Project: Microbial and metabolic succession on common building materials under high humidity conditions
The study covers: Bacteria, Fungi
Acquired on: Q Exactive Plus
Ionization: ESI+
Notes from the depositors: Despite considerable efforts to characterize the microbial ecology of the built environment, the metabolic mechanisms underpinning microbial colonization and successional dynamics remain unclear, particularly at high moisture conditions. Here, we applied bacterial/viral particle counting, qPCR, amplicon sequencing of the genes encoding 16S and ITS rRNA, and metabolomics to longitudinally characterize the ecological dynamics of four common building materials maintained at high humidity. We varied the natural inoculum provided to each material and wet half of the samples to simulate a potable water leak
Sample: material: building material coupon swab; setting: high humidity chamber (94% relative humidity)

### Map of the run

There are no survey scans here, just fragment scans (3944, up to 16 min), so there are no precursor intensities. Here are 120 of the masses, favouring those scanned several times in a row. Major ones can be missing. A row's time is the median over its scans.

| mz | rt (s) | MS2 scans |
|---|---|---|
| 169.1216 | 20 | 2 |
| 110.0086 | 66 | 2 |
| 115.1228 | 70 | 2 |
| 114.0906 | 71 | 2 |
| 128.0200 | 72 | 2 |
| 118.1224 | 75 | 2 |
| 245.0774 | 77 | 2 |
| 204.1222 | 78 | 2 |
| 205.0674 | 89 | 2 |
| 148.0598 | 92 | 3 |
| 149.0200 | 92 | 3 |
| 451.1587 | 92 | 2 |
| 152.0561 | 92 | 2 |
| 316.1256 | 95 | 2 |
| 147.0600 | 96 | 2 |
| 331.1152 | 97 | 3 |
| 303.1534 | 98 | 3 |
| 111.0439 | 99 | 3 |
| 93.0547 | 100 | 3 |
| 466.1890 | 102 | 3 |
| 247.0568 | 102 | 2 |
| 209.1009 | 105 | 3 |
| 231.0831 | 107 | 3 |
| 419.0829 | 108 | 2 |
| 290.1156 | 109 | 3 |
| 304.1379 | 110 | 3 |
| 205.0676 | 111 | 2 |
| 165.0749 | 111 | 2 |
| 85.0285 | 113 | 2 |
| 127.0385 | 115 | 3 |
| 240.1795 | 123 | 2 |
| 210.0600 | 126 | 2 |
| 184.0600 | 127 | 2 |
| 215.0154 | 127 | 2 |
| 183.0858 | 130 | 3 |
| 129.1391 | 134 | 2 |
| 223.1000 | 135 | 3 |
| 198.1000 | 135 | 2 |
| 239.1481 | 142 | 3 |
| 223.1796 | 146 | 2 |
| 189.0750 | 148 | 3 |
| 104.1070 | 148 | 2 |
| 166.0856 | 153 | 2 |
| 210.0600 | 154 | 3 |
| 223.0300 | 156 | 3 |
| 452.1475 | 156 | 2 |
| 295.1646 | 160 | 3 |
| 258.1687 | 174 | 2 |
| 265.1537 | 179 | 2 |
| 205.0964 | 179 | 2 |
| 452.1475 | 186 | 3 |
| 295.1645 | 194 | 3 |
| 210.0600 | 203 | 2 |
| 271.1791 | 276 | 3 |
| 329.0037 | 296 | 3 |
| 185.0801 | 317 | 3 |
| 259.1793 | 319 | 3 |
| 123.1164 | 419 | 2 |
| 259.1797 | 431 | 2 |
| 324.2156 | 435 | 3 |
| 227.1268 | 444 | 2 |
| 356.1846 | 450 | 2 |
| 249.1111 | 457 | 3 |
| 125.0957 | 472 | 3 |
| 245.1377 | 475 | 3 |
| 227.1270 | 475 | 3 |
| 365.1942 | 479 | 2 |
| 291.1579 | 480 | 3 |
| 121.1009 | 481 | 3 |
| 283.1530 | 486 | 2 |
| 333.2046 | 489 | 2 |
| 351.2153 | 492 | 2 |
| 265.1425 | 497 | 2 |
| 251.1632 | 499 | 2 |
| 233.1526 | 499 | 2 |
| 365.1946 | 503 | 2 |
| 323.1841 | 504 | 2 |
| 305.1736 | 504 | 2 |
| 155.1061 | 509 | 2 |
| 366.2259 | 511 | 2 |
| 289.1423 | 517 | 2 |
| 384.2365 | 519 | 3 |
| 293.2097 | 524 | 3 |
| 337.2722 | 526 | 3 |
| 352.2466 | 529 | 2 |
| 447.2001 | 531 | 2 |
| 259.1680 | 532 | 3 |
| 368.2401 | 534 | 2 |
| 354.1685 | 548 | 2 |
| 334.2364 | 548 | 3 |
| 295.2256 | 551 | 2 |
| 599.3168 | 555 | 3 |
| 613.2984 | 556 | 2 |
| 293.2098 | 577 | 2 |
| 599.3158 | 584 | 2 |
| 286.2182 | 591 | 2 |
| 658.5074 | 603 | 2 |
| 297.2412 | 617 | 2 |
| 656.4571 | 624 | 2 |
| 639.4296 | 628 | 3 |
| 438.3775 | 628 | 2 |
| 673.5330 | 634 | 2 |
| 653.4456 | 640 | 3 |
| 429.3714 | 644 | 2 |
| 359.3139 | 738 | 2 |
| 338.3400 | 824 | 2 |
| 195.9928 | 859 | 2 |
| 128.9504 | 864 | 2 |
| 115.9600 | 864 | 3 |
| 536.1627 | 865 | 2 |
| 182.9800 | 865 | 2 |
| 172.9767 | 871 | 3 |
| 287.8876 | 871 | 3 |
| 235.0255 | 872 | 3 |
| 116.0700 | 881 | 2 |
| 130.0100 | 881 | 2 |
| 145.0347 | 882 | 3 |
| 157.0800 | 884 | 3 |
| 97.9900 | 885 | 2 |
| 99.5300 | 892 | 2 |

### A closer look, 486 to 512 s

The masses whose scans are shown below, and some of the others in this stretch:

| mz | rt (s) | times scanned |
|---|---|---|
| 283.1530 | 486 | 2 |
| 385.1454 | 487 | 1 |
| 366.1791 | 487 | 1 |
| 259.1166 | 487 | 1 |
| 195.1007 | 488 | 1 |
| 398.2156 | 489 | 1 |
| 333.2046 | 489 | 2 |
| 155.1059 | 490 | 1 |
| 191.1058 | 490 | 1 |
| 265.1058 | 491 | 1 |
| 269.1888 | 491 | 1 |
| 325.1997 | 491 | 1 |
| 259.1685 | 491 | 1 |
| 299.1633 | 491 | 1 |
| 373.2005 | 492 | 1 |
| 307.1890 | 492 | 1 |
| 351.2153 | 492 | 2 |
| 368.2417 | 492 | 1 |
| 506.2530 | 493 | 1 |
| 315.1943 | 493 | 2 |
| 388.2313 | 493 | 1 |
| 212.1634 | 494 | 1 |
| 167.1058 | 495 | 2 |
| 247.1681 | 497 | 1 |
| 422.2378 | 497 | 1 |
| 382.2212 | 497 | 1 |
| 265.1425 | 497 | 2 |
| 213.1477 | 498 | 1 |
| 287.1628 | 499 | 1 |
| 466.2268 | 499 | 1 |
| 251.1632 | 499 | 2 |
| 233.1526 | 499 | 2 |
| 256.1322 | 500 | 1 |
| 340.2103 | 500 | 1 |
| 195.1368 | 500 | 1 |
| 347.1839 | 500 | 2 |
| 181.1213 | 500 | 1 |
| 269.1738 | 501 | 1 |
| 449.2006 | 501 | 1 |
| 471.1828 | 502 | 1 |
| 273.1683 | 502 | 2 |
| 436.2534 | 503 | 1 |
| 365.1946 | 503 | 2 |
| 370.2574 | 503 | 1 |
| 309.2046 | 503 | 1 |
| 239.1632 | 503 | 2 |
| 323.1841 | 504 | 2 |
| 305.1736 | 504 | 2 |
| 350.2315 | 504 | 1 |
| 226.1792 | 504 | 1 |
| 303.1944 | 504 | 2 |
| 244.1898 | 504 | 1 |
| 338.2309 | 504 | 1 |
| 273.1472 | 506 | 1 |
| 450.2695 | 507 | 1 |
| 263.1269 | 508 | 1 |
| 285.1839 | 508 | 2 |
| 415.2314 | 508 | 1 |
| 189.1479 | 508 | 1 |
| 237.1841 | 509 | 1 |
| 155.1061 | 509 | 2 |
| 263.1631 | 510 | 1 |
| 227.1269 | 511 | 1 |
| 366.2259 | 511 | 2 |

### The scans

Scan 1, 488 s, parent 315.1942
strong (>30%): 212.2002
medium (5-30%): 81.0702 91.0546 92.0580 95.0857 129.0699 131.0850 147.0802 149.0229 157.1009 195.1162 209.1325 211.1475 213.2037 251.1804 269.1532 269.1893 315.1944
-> Tentative composition C20H27O3+.

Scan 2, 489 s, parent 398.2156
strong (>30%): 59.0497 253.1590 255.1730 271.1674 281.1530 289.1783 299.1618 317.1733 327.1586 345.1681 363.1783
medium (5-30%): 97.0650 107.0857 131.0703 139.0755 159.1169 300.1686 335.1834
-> Likely formula C20H28O7 ([M+NH4]+, ion C20H32NO7+). (p = 0.97).
Peak formulas, by exact mass:
m/z 363.1783 C20H27O6+ (H2O + NH3 lost)
m/z 345.1681 C20H25O5+ (2 H2O + NH3 lost)
m/z 335.1834 C19H27O5+ (CH5NO2 lost)
m/z 327.1586 C20H23O4+
m/z 317.1733 C19H25O4+
m/z 289.1783 C18H25O3+ (C2H7NO4 lost)
m/z 281.1530 C19H21O2+
m/z 271.1674 C18H23O2+
m/z 255.1730 C18H23O+
m/z 253.1590 C18H21O+
m/z 159.1169 C12H15+
m/z 139.0755 C8H11O2+
m/z 131.0703 C6H11O3+
m/z 107.0857 C8H11+
m/z 97.0650 C6H9O+
m/z 59.0497 C3H7O+

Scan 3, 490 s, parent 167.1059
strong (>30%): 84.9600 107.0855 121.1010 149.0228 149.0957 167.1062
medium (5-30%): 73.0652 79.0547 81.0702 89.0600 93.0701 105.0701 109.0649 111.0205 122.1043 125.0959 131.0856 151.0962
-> Likely formula C10H14O2 ([M+H]+, ion C10H15O2+). (p = 0.80).
Peak formulas, by exact mass:
m/z 167.1062 C10H15O2+ precursor
m/z 149.0957 C10H13O+ (H2O lost)
m/z 131.0856 C10H11+ (2 H2O lost)
m/z 125.0959 C8H13O+ (C2H2O lost)
m/z 121.1010 C9H13+ (CH2O2 lost)
m/z 109.0649 C7H9O+ (C3H6O lost)
m/z 107.0855 C8H11+ (C2H4O2 lost)
m/z 105.0701 C8H9+ (C2H6O2 lost)
m/z 93.0701 C7H9+ (C3H6O2 lost)
m/z 81.0702 C6H9+ (C4H6O2 lost)
m/z 79.0547 C6H7+ (C4H8O2 lost)
m/z 73.0652 C4H9O+ (C6H6O lost)
Ranked candidates for C10H14O2 [M+H]+:
C=C(C)C1CC(=O)C2(C)OC2C1: 0.18
Nepetalactone, CC1=COC(=O)C2C(C)CCC12: 0.11
Wine lactone, CC1=CC2OC(=O)C(C)C2CC1: 0.07
not listed: 0.64

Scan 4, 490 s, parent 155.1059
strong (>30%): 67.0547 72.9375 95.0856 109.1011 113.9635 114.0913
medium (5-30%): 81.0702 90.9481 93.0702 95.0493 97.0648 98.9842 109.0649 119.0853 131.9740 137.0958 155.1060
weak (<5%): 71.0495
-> Likely formula C9H14O2 ([M+H]+, ion C9H15O2+). (p = 0.91).
Peak formulas, by exact mass:
m/z 155.1060 C9H15O2+ precursor
m/z 137.0958 C9H13O+ (H2O lost)
m/z 119.0853 C9H11+ (2 H2O lost)
m/z 109.1011 C8H13+ (CH2O2 lost)
m/z 109.0649 C7H9O+ (C2H6O lost)
m/z 97.0648 C6H9O+ (C3H6O lost)
m/z 95.0856 C7H11+ (C2H4O2 lost)
m/z 95.0493 C6H7O+ (C3H8O lost)
m/z 93.0702 C7H9+ (C2H6O2 lost)
m/z 81.0702 C6H9+ (C3H6O2 lost)
m/z 71.0495 C4H7O+ (C5H8O lost)
m/z 67.0547 C5H7+ (C4H8O2 lost)
Ranked candidates for C9H14O2 [M+H]+:
5-pent-1-enyloxolan-2-one, CCCC=CC1CCC(=O)O1: 0.15
not listed: 0.85

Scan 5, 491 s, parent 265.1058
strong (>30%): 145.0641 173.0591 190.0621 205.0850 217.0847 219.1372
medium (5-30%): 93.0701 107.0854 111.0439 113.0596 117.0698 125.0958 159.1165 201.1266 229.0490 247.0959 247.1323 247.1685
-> Ion formula C14H17O5+; adduct and structure open. (p = 0.99).
Peak formulas, by exact mass:
m/z 247.0959 C14H15O4+ (H2O lost)
m/z 217.0847 C13H13O3+ (CH4O2 lost)
m/z 205.0850 C12H13O3+ (C2H4O2 lost)
m/z 190.0621 C11H10O3+•
m/z 173.0591 C11H9O2+ (C3H8O3 lost)
m/z 159.1165 C12H15+ (C2H2O5 lost)
m/z 145.0641 C10H9O+ (C4H8O4 lost)
m/z 125.0958 C8H13O+ (C6H4O4 lost)
m/z 117.0698 C9H9+ (C5H8O5 lost)
m/z 113.0596 C6H9O2+ (C8H8O3 lost)
m/z 111.0439 C6H7O2+ (C8H10O3 lost)
m/z 107.0854 C8H11+ (C6H6O5 lost)
m/z 93.0701 C7H9+ (C7H8O5 lost)

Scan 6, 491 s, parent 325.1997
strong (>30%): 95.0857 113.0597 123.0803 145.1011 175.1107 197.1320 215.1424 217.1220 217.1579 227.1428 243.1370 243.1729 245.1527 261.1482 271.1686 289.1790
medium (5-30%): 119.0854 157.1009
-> Ion formula C18H29O5+; adduct and structure open. (p = 0.95).
Peak formulas, by exact mass:
m/z 289.1790 C18H25O3+ (2 H2O lost)
m/z 271.1686 C18H23O2+ (3 H2O lost)
m/z 261.1482 C16H21O3+
m/z 245.1527 C16H21O2+
m/z 243.1729 C17H23O+
m/z 243.1370 C16H19O2+
m/z 227.1428 C16H19O+
m/z 217.1579 C15H21O+ (C3H8O4 lost)
m/z 215.1424 C15H19O+
m/z 197.1320 C15H17+
m/z 175.1107 C12H15O+ (C6H14O4 lost)
m/z 157.1009 C12H13+
m/z 145.1011 C11H13+ (C7H16O5 lost)
m/z 123.0803 C8H11O+
m/z 119.0854 C9H11+
m/z 113.0597 C6H9O2+
m/z 95.0857 C7H11+

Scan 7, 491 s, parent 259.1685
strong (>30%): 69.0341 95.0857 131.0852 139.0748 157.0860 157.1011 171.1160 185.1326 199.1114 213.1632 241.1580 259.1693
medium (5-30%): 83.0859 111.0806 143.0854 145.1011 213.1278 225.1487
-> Likely formula C17H22O2 ([M+H]+, ion C17H23O2+). (p = 0.85).
Peak formulas, by exact mass:
m/z 259.1693 C17H23O2+ precursor
m/z 241.1580 C17H21O+ (H2O lost)
m/z 213.1632 C16H21+ (CH2O2 lost)
m/z 213.1278 C15H17O+ (C2H6O lost)
m/z 199.1114 C14H15O+ (C3H8O lost)
m/z 185.1326 C14H17+ (C3H6O2 lost)
m/z 171.1160 C13H15+ (C4H8O2 lost)
m/z 157.1011 C12H13+ (C5H10O2 lost)
m/z 145.1011 C11H13+ (C6H10O2 lost)
m/z 143.0854 C11H11+ (C6H12O2 lost)
m/z 139.0748 C8H11O2+ (C9H12 lost)
m/z 131.0852 C10H11+ (C7H12O2 lost)
m/z 111.0806 C7H11O+ (C10H12O lost)
m/z 95.0857 C7H11+ (C10H12O2 lost)
m/z 83.0859 C6H11+ (C11H12O2 lost)
m/z 69.0341 C4H5O+ (C13H18O lost)
Ranked candidates for C17H22O2 [M+H]+:
CC1(C(=O)O)CCCC2(C)c3ccccc3CCC12: 0.16
CC1(C)CCCC2(C(=O)O)c3ccccc3CCC12: 0.05
CC1(C(=O)O)CCC(C=Cc2ccccc2)C1(C)C: 0.04
CC1(C)CC2CCCCC2(C(=O)O)c2ccccc21: 0.03
not listed: 0.72

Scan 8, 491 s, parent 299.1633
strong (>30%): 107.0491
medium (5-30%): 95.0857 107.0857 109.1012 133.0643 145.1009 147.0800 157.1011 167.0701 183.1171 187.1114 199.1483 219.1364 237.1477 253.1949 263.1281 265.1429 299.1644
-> Ion formula C19H23O3+; adduct and structure open. (p = 1.00).
Peak formulas, by exact mass:
m/z 299.1644 C19H23O3+ precursor
m/z 219.1364 C14H19O2+ (C5H4O lost)
m/z 199.1483 C15H19+ (C4H4O3 lost)
m/z 187.1114 C13H15O+ (C6H8O2 lost)
m/z 183.1171 C14H15+ (C5H8O3 lost)
m/z 167.0701 C9H11O3+ (C10H12 lost)
m/z 157.1011 C12H13+ (C7H10O3 lost)
m/z 147.0800 C10H11O+ (C9H12O2 lost)
m/z 145.1009 C11H13+ (C8H10O3 lost)
m/z 133.0643 C9H9O+ (C10H14O2 lost)
m/z 109.1012 C8H13+ (C11H10O3 lost)
m/z 107.0857 C8H11+ (C11H12O3 lost)
m/z 107.0491 C7H7O+ (C12H16O2 lost)
m/z 95.0857 C7H11+

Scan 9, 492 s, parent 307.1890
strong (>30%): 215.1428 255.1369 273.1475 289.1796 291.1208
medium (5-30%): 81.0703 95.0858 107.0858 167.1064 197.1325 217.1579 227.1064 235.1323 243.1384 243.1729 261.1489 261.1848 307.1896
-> Ion formula C18H27O4+; adduct and structure open. (p = 0.98).
Peak formulas, by exact mass:
m/z 307.1896 C18H27O4+ precursor
m/z 289.1796 C18H25O3+ (H2O lost)
m/z 273.1475 C17H21O3+
m/z 261.1848 C17H25O2+ (CH2O2 lost)
m/z 261.1489 C16H21O3+ (C2H6O lost)
m/z 255.1369 C17H19O2+
m/z 243.1729 C17H23O+ (CH2O2 + H2O lost)
m/z 243.1384 C16H19O2+
m/z 235.1323 C14H19O3+ (C4H8O lost)
m/z 227.1064 C15H15O2+
m/z 217.1579 C15H21O+ (C3H6O3 lost)
m/z 215.1428 C15H19O+ (C3H8O3 lost)
m/z 197.1325 C15H17+
m/z 167.1064 C10H15O2+ (C8H12O2 lost)
m/z 107.0858 C8H11+
m/z 95.0858 C7H11+
m/z 81.0703 C6H9+

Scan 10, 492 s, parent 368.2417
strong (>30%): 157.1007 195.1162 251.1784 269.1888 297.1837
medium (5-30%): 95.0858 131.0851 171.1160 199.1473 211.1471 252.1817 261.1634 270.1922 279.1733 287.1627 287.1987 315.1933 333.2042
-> Likely formula C20H30O5 ([M+NH4]+, ion C20H34NO5+). (p = 0.98).
Peak formulas, by exact mass:
m/z 333.2042 C20H29O4+ (H2O + NH3 lost)
m/z 315.1933 C20H27O3+ (2 H2O + NH3 lost)
m/z 297.1837 C20H25O2+
m/z 287.1987 C19H27O2+
m/z 287.1627 C18H23O3+
m/z 279.1733 C20H23O+
m/z 269.1888 C19H25O+
m/z 251.1784 C19H23+
m/z 199.1473 C15H19+
m/z 195.1162 C15H15+
m/z 171.1160 C13H15+
m/z 157.1007 C12H13+
m/z 131.0851 C10H11+
m/z 95.0858 C7H11+

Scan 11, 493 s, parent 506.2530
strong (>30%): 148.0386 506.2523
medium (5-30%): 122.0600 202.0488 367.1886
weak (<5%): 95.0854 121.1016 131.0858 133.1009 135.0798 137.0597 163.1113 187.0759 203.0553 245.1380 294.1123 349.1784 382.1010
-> Tentative composition C30H36NO6+. (p = 0.59).
Peak formulas, by exact mass:
m/z 506.2523 C30H36NO6+ precursor
m/z 367.1886 C23H27O4+ (C7H9NO2 lost)
m/z 349.1784 C23H25O3+ (C7H11NO3 lost)
m/z 294.1123 C18H16NO3+
m/z 245.1380 C12H21O5+
m/z 203.0553 C8H11O6+
m/z 202.0488 C11H8NO3+
m/z 187.0759 C12H11O2+
m/z 163.1113 C11H15O+
m/z 148.0386 C8H6NO2+
m/z 137.0597 C8H9O2+
m/z 135.0798 C9H11O+
m/z 133.1009 C10H13+
m/z 131.0858 C10H11+
m/z 122.0600 C7H8NO+
m/z 121.1016 C9H13+
m/z 95.0854 C7H11+

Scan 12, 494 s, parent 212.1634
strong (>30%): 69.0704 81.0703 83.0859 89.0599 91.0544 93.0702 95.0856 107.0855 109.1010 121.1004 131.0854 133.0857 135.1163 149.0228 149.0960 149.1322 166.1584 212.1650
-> Ion formula C12H22NO2+; adduct and structure open. (p = 1.00).
Peak formulas, by exact mass:
m/z 212.1650 C12H22NO2+ precursor
m/z 166.1584 C11H20N+ (CH2O2 lost)
m/z 149.1322 C11H17+ (CH5NO2 lost)
m/z 149.0960 C10H13O+
m/z 135.1163 C10H15+ (C2H7NO2 lost)
m/z 131.0854 C10H11+
m/z 121.1004 C9H13+ (C3H9NO2 lost)
m/z 109.1010 C8H13+ (C4H9NO2 lost)
m/z 107.0855 C8H11+ (C4H11NO2 lost)
m/z 95.0856 C7H11+ (C5H11NO2 lost)
m/z 93.0702 C7H9+ (C5H13NO2 lost)
m/z 91.0544 C7H7+
m/z 83.0859 C6H11+ (C6H11NO2 lost)
m/z 81.0703 C6H9+ (C6H13NO2 lost)
m/z 69.0704 C5H9+ (C7H13NO2 lost)

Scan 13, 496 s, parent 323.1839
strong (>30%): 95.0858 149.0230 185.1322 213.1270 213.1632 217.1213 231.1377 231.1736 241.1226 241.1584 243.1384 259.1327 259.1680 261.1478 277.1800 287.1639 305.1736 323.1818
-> Likely formula C18H26O5 ([M+H]+, ion C18H27O5+). (p = 0.93).
Peak formulas, by exact mass:
m/z 323.1818 C18H27O5+ precursor
m/z 305.1736 C18H25O4+ (H2O lost)
m/z 287.1639 C18H23O3+ (2 H2O lost)
m/z 277.1800 C17H25O3+ (CH2O2 lost)
m/z 261.1478 C16H21O3+ (C2H6O2 lost)
m/z 259.1680 C17H23O2+ (CH2O2 + H2O lost)
m/z 259.1327 C16H19O3+
m/z 243.1384 C16H19O2+
m/z 241.1584 C17H21O+
m/z 241.1226 C16H17O2+
m/z 231.1736 C16H23O+ (C2H4O4 lost)
m/z 231.1377 C15H19O2+ (C3H8O3 lost)
m/z 217.1213 C14H17O2+ (C4H10O3 lost)
m/z 213.1632 C16H21+ (C2H6O5 lost)
m/z 213.1270 C15H17O+
m/z 185.1322 C14H17+ (C4H10O5 lost)
m/z 149.0230 C8H5O3+ (C10H22O2 lost)
m/z 95.0858 C7H11+

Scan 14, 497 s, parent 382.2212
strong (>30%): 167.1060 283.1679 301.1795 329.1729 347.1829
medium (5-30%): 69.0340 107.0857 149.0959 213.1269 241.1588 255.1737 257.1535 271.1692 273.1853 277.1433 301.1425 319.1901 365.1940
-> Likely formula C20H28O6 ([M+NH4]+, ion C20H32NO6+). (p = 0.97).
Peak formulas, by exact mass:
m/z 365.1940 C20H29O6+ (NH3 lost)
m/z 347.1829 C20H27O5+ (H2O + NH3 lost)
m/z 329.1729 C20H25O4+ (2 H2O + NH3 lost)
m/z 319.1901 C19H27O4+ (CH5NO2 lost)
m/z 301.1795 C19H25O3+
m/z 301.1425 C18H21O4+
m/z 283.1679 C19H23O2+
m/z 277.1433 C16H21O4+ (C4H11NO2 lost)
m/z 273.1853 C18H25O2+ (C2H7NO4 lost)
m/z 271.1692 C18H23O2+
m/z 257.1535 C17H21O2+
m/z 255.1737 C18H23O+
m/z 241.1588 C17H21O+
m/z 167.1060 C10H15O2+
m/z 149.0959 C10H13O+
m/z 107.0857 C8H11+
m/z 69.0340 C4H5O+

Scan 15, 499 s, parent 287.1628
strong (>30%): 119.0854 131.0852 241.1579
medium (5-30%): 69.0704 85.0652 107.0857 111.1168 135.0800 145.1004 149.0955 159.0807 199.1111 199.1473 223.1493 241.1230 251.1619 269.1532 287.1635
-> Comes out with scan 13, and the two masses fit one molecule, C18H26O5, as [M+H]+ there and [M+H-2H2O]+ here. That would make the ion C18H23O3+.
Peak formulas, by exact mass:
m/z 287.1635 C18H23O3+ precursor
m/z 269.1532 C18H21O2+ (H2O lost)
m/z 241.1579 C17H21O+ (CH2O2 lost)
m/z 241.1230 C16H17O2+ (C2H6O lost)
m/z 199.1473 C15H19+ (C3H4O3 lost)
m/z 199.1111 C14H15O+ (C4H8O2 lost)
m/z 159.0807 C11H11O+ (C7H12O2 lost)
m/z 149.0955 C10H13O+ (C8H10O2 lost)
m/z 145.1004 C11H13+ (C7H10O3 lost)
m/z 135.0800 C9H11O+ (C9H12O2 lost)
m/z 131.0852 C10H11+ (C8H12O3 lost)
m/z 119.0854 C9H11+ (C9H12O3 lost)
m/z 111.1168 C8H15+ (C10H8O3 lost)
m/z 107.0857 C8H11+ (C10H12O3 lost)
m/z 85.0652 C5H9O+
m/z 69.0704 C5H9+

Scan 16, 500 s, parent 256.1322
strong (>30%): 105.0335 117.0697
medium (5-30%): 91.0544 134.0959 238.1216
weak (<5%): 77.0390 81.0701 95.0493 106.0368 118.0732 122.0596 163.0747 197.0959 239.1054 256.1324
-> [M+H]+ of N-Benzoyl-L-phenylalaninol (C16H17NO2); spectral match. O=C(NC(CO)Cc1ccccc1)c1ccccc1. Compound class: Benzenoids > Benzene and substituted derivatives.
Peak formulas, by exact mass:
m/z 256.1324 C16H18NO2+ precursor
m/z 239.1054 C16H15O2+ (NH3 lost)
m/z 238.1216 C16H16NO+ (H2O lost)
m/z 134.0959 C9H12N+ (C7H6O2 lost)
m/z 122.0596 C7H8NO+ (C9H10O lost)
m/z 117.0697 C9H9+ (C7H9NO2 lost)
m/z 105.0335 C7H5O+ benzoyl
m/z 95.0493 C6H7O+ (C10H11NO lost)
m/z 91.0544 C7H7+ benzyl/tropylium
m/z 77.0390 C6H5+ phenyl

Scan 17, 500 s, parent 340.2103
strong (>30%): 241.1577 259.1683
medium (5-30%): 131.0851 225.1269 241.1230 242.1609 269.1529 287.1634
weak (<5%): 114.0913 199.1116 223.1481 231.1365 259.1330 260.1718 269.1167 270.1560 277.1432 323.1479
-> Likely formula C18H26O5 ([M+NH4]+, ion C18H30NO5+). (p = 0.98).
Peak formulas, by exact mass:
m/z 287.1634 C18H23O3+ (2 H2O + NH3 lost)
m/z 269.1529 C18H21O2+
m/z 259.1683 C17H23O2+
m/z 259.1330 C16H19O3+
m/z 241.1577 C17H21O+
m/z 241.1230 C16H17O2+
m/z 231.1365 C15H19O2+
m/z 225.1269 C16H17O+
m/z 131.0851 C10H11+

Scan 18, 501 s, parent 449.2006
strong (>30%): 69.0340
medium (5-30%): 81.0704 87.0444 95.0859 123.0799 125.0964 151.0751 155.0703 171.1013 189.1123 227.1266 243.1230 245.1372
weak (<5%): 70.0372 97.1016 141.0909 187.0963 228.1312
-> Tentative composition C20H33O11+. Another ion of the same compound would help confirm this. (p = 0.86).
Peak formulas, by exact mass:
m/z 245.1372 C12H21O5+
m/z 243.1230 C12H19O5+
m/z 227.1266 C12H19O4+
m/z 189.1123 C9H17O4+
m/z 171.1013 C9H15O3+
m/z 155.0703 C8H11O3+
m/z 151.0751 C9H11O2+
m/z 125.0964 C8H13O+
m/z 123.0799 C8H11O+
m/z 97.1016 C7H13+
m/z 95.0859 C7H11+
m/z 87.0444 C4H7O2+
m/z 81.0704 C6H9+
m/z 69.0340 C4H5O+

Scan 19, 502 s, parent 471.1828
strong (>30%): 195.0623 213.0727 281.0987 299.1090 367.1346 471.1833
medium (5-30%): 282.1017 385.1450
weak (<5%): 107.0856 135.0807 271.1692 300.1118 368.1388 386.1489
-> Likely CC(O)CC(=O)OC(C)CC(=O)OC(C)CC(=O)OC(C)CC(=O)OC(C)CC(=O)O (C20H32O11, [M+Na]+). (p = 0.77). Class: Carboxylic acids and derivatives.
Peak formulas, by exact mass:
m/z 471.1833 C20H32NaO11+ precursor
m/z 385.1450 C16H26NaO9+ (C4H6O2 lost)
m/z 367.1346 C16H24NaO8+ (C4H8O3 lost)
m/z 299.1090 C12H20NaO7+ (C8H12O4 lost)
m/z 281.0987 C12H18NaO6+ (C8H14O5 lost)
m/z 213.0727 C8H14NaO5+
m/z 195.0623 C8H12NaO4+
Ranked candidates for C20H32O11 [M+Na]+:
CC(O)CC(=O)OC(C)CC(=O)OC(C)CC(=O)OC(C)CC(=O)OC(C)CC(=O)O: 0.77
not listed: 0.23

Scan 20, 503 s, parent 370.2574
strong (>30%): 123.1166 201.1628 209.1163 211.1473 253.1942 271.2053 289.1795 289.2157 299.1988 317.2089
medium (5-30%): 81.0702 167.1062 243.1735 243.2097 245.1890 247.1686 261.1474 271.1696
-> Likely formula C20H32O5 ([M+NH4]+, ion C20H36NO5+). (p = 0.95).
Peak formulas, by exact mass:
m/z 317.2089 C20H29O3+ (2 H2O + NH3 lost)
m/z 299.1988 C20H27O2+
m/z 289.2157 C19H29O2+
m/z 289.1795 C18H25O3+
m/z 271.2053 C19H27O+
m/z 271.1696 C18H23O2+
m/z 253.1942 C19H25+
m/z 245.1890 C17H25O+
m/z 243.2097 C18H27+
m/z 243.1735 C17H23O+
m/z 209.1163 C12H17O3+ (C8H19NO2 lost)
m/z 201.1628 C15H21+
m/z 167.1062 C10H15O2+
m/z 123.1166 C9H15+
m/z 81.0702 C6H9+

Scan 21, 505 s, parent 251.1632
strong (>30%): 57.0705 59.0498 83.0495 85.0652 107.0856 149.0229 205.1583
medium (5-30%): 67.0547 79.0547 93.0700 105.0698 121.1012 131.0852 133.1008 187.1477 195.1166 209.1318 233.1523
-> Likely formula C15H22O3 ([M+H]+, ion C15H23O3+). (p = 0.91).
Peak formulas, by exact mass:
m/z 233.1523 C15H21O2+ (H2O lost)
m/z 205.1583 C14H21O+ (CH2O2 lost)
m/z 187.1477 C14H19+ (CH2O2 + H2O lost)
m/z 133.1008 C10H13+ (C5H10O3 lost)
m/z 131.0852 C10H11+ (C5H12O3 lost)
m/z 121.1012 C9H13+ (C6H10O3 lost)
m/z 107.0856 C8H11+ (C7H12O3 lost)
m/z 105.0698 C8H9+ (C7H14O3 lost)
m/z 93.0700 C7H9+ (C8H14O3 lost)
m/z 85.0652 C5H9O+ (C10H14O2 lost)
m/z 83.0495 C5H7O+ (C10H16O2 lost)
m/z 79.0547 C6H7+ (C9H16O3 lost)
m/z 67.0547 C5H7+ (C10H16O3 lost)
m/z 59.0498 C3H7O+ (C12H16O2 lost)
m/z 57.0705 C4H9+ (C11H14O3 lost)

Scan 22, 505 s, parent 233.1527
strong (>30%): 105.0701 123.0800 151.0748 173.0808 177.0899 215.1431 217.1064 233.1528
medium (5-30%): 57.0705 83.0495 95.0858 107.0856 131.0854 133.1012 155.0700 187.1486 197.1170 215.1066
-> Appears at about the same time as scan 21, and the two masses fit one molecule, C15H22O3, as [M+H]+ there and [M+H-H2O]+ here. The ion is then C15H21O2+.
Peak formulas, by exact mass:
m/z 233.1528 C15H21O2+ precursor
m/z 215.1431 C15H19O+ (H2O lost)
m/z 187.1486 C14H19+ (CH2O2 lost)
m/z 177.0899 C11H13O2+ (C4H8 lost)
m/z 151.0748 C9H11O2+ (C6H10 lost)
m/z 133.1012 C10H13+ (C5H8O2 lost)
m/z 131.0854 C10H11+ (C5H10O2 lost)
m/z 123.0800 C8H11O+ (C7H10O lost)
m/z 107.0856 C8H11+ (C7H10O2 lost)
m/z 105.0701 C8H9+ (C7H12O2 lost)
m/z 95.0858 C7H11+ (C8H10O2 lost)
m/z 83.0495 C5H7O+ (C10H14O lost)
m/z 57.0705 C4H9+ (C11H12O2 lost)

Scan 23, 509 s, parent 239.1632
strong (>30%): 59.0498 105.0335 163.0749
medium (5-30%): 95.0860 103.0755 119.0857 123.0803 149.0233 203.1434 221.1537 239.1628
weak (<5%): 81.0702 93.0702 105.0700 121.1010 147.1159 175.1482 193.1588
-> Ion formula C14H23O3+; adduct and structure open. (p = 0.99).
Peak formulas, by exact mass:
m/z 239.1628 C14H23O3+ precursor
m/z 221.1537 C14H21O2+ (H2O lost)
m/z 203.1434 C14H19O+ (2 H2O lost)
m/z 175.1482 C13H19+ (CH2O2 + H2O lost)
m/z 123.0803 C8H11O+ (C6H12O2 lost)
m/z 119.0857 C9H11+ (C5H12O3 lost)
m/z 105.0335 C7H5O+
m/z 103.0755 C5H11O2+ (C9H12O lost)
m/z 95.0860 C7H11+ (C7H12O3 lost)
m/z 93.0702 C7H9+ (C7H14O3 lost)
m/z 59.0498 C3H7O+ (C11H16O2 lost)

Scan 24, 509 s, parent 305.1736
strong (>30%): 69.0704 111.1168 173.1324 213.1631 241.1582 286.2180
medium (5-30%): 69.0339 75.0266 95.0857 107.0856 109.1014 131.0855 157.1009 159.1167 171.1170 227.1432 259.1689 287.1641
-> This mass peaks at the same time as that of scan 13, and the two masses fit one molecule, C18H26O5, as [M+H]+ there and [M+H-H2O]+ here. The ion is then C18H25O4+.
Peak formulas, by exact mass:
m/z 287.1641 C18H23O3+ (H2O lost)
m/z 259.1689 C17H23O2+ (CH2O2 lost)
m/z 241.1582 C17H21O+ (CH2O2 + H2O lost)
m/z 227.1432 C16H19O+ (C2H6O3 lost)
m/z 213.1631 C16H21+ (C2H4O4 lost)
m/z 173.1324 C13H17+ (C5H8O4 lost)
m/z 171.1170 C13H15+ (C5H10O4 lost)
m/z 159.1167 C12H15+ (C6H10O4 lost)
m/z 157.1009 C12H13+ (C6H12O4 lost)
m/z 131.0855 C10H11+ (C8H14O4 lost)
m/z 111.1168 C8H15+ (C10H10O4 lost)
m/z 109.1014 C8H13+ (C10H12O4 lost)
m/z 107.0856 C8H11+ (C10H14O4 lost)
m/z 95.0857 C7H11+
m/z 69.0704 C5H9+
m/z 69.0339 C4H5O+

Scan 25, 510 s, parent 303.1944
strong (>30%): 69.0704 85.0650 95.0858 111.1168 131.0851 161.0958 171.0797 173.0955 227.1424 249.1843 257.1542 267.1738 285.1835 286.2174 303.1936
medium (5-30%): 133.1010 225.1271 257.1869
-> Ion formula C19H27O3+; adduct and structure open. (p = 1.00).
Peak formulas, by exact mass:
m/z 303.1936 C19H27O3+ precursor
m/z 285.1835 C19H25O2+ (H2O lost)
m/z 267.1738 C19H23O+ (2 H2O lost)
m/z 257.1542 C17H21O2+ (C2H6O lost)
m/z 249.1843 C16H25O2+ (C3H2O lost)
m/z 227.1424 C16H19O+ (C3H8O2 lost)
m/z 225.1271 C16H17O+
m/z 173.0955 C12H13O+ (C7H14O2 lost)
m/z 171.0797 C12H11O+ (C7H16O2 lost)
m/z 161.0958 C11H13O+ (C8H14O2 lost)
m/z 133.1010 C10H13+ (C9H14O3 lost)
m/z 131.0851 C10H11+ (C9H16O3 lost)
m/z 111.1168 C8H15+ (C11H12O3 lost)
m/z 95.0858 C7H11+
m/z 85.0650 C5H9O+
m/z 69.0704 C5H9+

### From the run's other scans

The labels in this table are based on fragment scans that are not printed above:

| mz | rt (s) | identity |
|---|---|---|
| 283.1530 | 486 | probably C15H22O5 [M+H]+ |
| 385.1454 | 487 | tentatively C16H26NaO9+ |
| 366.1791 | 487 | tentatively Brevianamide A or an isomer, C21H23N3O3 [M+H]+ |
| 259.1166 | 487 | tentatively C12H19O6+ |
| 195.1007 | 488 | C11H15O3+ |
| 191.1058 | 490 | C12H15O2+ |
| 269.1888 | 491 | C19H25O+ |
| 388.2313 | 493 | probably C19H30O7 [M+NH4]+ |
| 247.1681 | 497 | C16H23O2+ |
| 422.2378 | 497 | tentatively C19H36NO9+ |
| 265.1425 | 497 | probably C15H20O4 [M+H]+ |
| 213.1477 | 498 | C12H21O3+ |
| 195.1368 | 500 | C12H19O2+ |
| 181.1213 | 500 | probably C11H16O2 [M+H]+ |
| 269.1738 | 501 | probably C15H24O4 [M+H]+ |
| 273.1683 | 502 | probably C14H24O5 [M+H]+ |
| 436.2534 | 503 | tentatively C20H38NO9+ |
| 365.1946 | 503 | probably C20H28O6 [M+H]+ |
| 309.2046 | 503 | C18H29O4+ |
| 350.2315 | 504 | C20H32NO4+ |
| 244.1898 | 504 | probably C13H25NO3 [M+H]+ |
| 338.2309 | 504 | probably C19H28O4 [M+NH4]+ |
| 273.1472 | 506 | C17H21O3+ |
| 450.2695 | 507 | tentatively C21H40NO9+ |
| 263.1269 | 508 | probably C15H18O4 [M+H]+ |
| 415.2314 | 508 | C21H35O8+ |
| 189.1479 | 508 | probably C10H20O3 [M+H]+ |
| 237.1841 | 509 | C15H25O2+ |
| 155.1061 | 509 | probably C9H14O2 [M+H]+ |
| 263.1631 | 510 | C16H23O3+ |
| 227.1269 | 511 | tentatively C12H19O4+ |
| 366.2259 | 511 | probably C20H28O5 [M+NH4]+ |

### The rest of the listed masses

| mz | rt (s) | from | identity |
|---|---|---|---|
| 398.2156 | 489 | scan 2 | probably C20H28O7 [M+NH4]+ |
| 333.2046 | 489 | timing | probably [M+H-H2O]+ of the molecule that gives 368.2417 (C20H30O5) |
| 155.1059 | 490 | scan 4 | probably C9H14O2 [M+H]+ |
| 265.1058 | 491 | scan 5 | C14H17O5+ |
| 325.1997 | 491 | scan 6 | C18H29O5+ |
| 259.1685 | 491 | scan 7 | probably C17H22O2 [M+H]+ |
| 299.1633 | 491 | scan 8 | C19H23O3+ |
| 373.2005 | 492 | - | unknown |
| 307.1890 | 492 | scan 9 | C18H27O4+ |
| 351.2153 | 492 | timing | probably [M+H]+ of the molecule that gives 368.2417 (C20H30O5) |
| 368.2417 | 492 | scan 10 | probably C20H30O5 [M+NH4]+ |
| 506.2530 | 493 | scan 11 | tentatively C30H36NO6+ |
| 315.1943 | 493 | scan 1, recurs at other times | tentatively C20H27O3+ (perhaps background, or a peak's tail) |
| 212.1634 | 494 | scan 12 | C12H22NO2+ |
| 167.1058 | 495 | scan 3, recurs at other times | probably C10H14O2 [M+H]+ (perhaps background, or a peak's tail) |
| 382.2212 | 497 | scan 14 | probably C20H28O6 [M+NH4]+ |
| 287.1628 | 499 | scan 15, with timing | probably [M+H-2H2O]+ of the molecule that gives 323.1841 (C18H26O5) |
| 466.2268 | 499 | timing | probably [M+NH4]+ of the molecule that gives 471.1828 (C20H32O11) |
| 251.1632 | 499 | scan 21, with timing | probably [M+H-H2O]+ of the molecule that gives 269.1738 (C15H24O4) |
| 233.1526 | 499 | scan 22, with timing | probably [M+H-2H2O]+ of the molecule that gives 269.1738 (C15H24O4) |
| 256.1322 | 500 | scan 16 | putatively N-Benzoyl-L-phenylalaninol, C16H17NO2 [M+H]+ |
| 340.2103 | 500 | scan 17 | probably C18H26O5 [M+NH4]+ |
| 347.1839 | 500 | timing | probably [M+H-H2O]+ of the molecule that gives 382.2212 (C20H28O6) |
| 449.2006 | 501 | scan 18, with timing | probably [M+H]+ of the molecule that gives 471.1828 (C20H32O11) |
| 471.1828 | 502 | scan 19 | likely CC(O)CC(=O)OC(C)CC(=O)OC(C)CC(=O)OC(C)CC(=O)OC(C)CC(=O)O, C20H32O11 [M+Na]+ |
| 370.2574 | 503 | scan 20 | probably C20H32O5 [M+NH4]+ |
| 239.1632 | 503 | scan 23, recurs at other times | C14H23O3+ (perhaps background, or a peak's tail) |
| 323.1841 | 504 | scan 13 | probably C18H26O5 [M+H]+ |
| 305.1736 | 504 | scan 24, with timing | probably [M+H-H2O]+ of the molecule that gives 323.1841 (C18H26O5) |
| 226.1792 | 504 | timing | probably [M+H-H2O]+ of the molecule that gives 244.1898 (C13H25NO3) |
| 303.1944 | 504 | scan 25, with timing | probably [M+H-H2O]+ of the molecule that gives 338.2309 (C19H28O4) |
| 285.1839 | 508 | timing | probably [M+H-2H2O]+ of the molecule that gives 338.2309 (C19H28O4) |

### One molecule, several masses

- At 492 s, 3 masses probably come from one molecule, C20H30O5: 368.2417 [M+NH4]+, 351.2153 [M+H]+ and 333.2046 [M+H-H2O]+.
- At 497 s, 2 masses probably come from one molecule, C20H28O6: 382.2212 [M+NH4]+ and 347.1839 [M+H-H2O]+.
- At 501 s, 3 masses probably come from one molecule, C15H24O4: 269.1738 [M+H]+, 251.1632 [M+H-H2O]+ and 233.1526 [M+H-2H2O]+.
- At 502 s, 3 masses probably come from one molecule, likely CC(O)CC(=O)OC(C)CC(=O)OC(C)CC(=O)OC(C)CC(=O)OC(C)CC(=O)O (C20H32O11): 471.1828 [M+Na]+, 449.2006 [M+H]+ and 466.2268 [M+NH4]+.
- At 504 s, 3 masses probably come from one molecule, C18H26O5: 323.1841 [M+H]+, 305.1736 [M+H-H2O]+ and 287.1628 [M+H-2H2O]+.
- At 504 s, 2 masses probably come from one molecule, C13H25NO3: 244.1898 [M+H]+ and 226.1792 [M+H-H2O]+.
- At 504 s, 3 masses probably come from one molecule, C19H28O4: 338.2309 [M+NH4]+, 303.1944 [M+H-H2O]+ and 285.1839 [M+H-2H2O]+.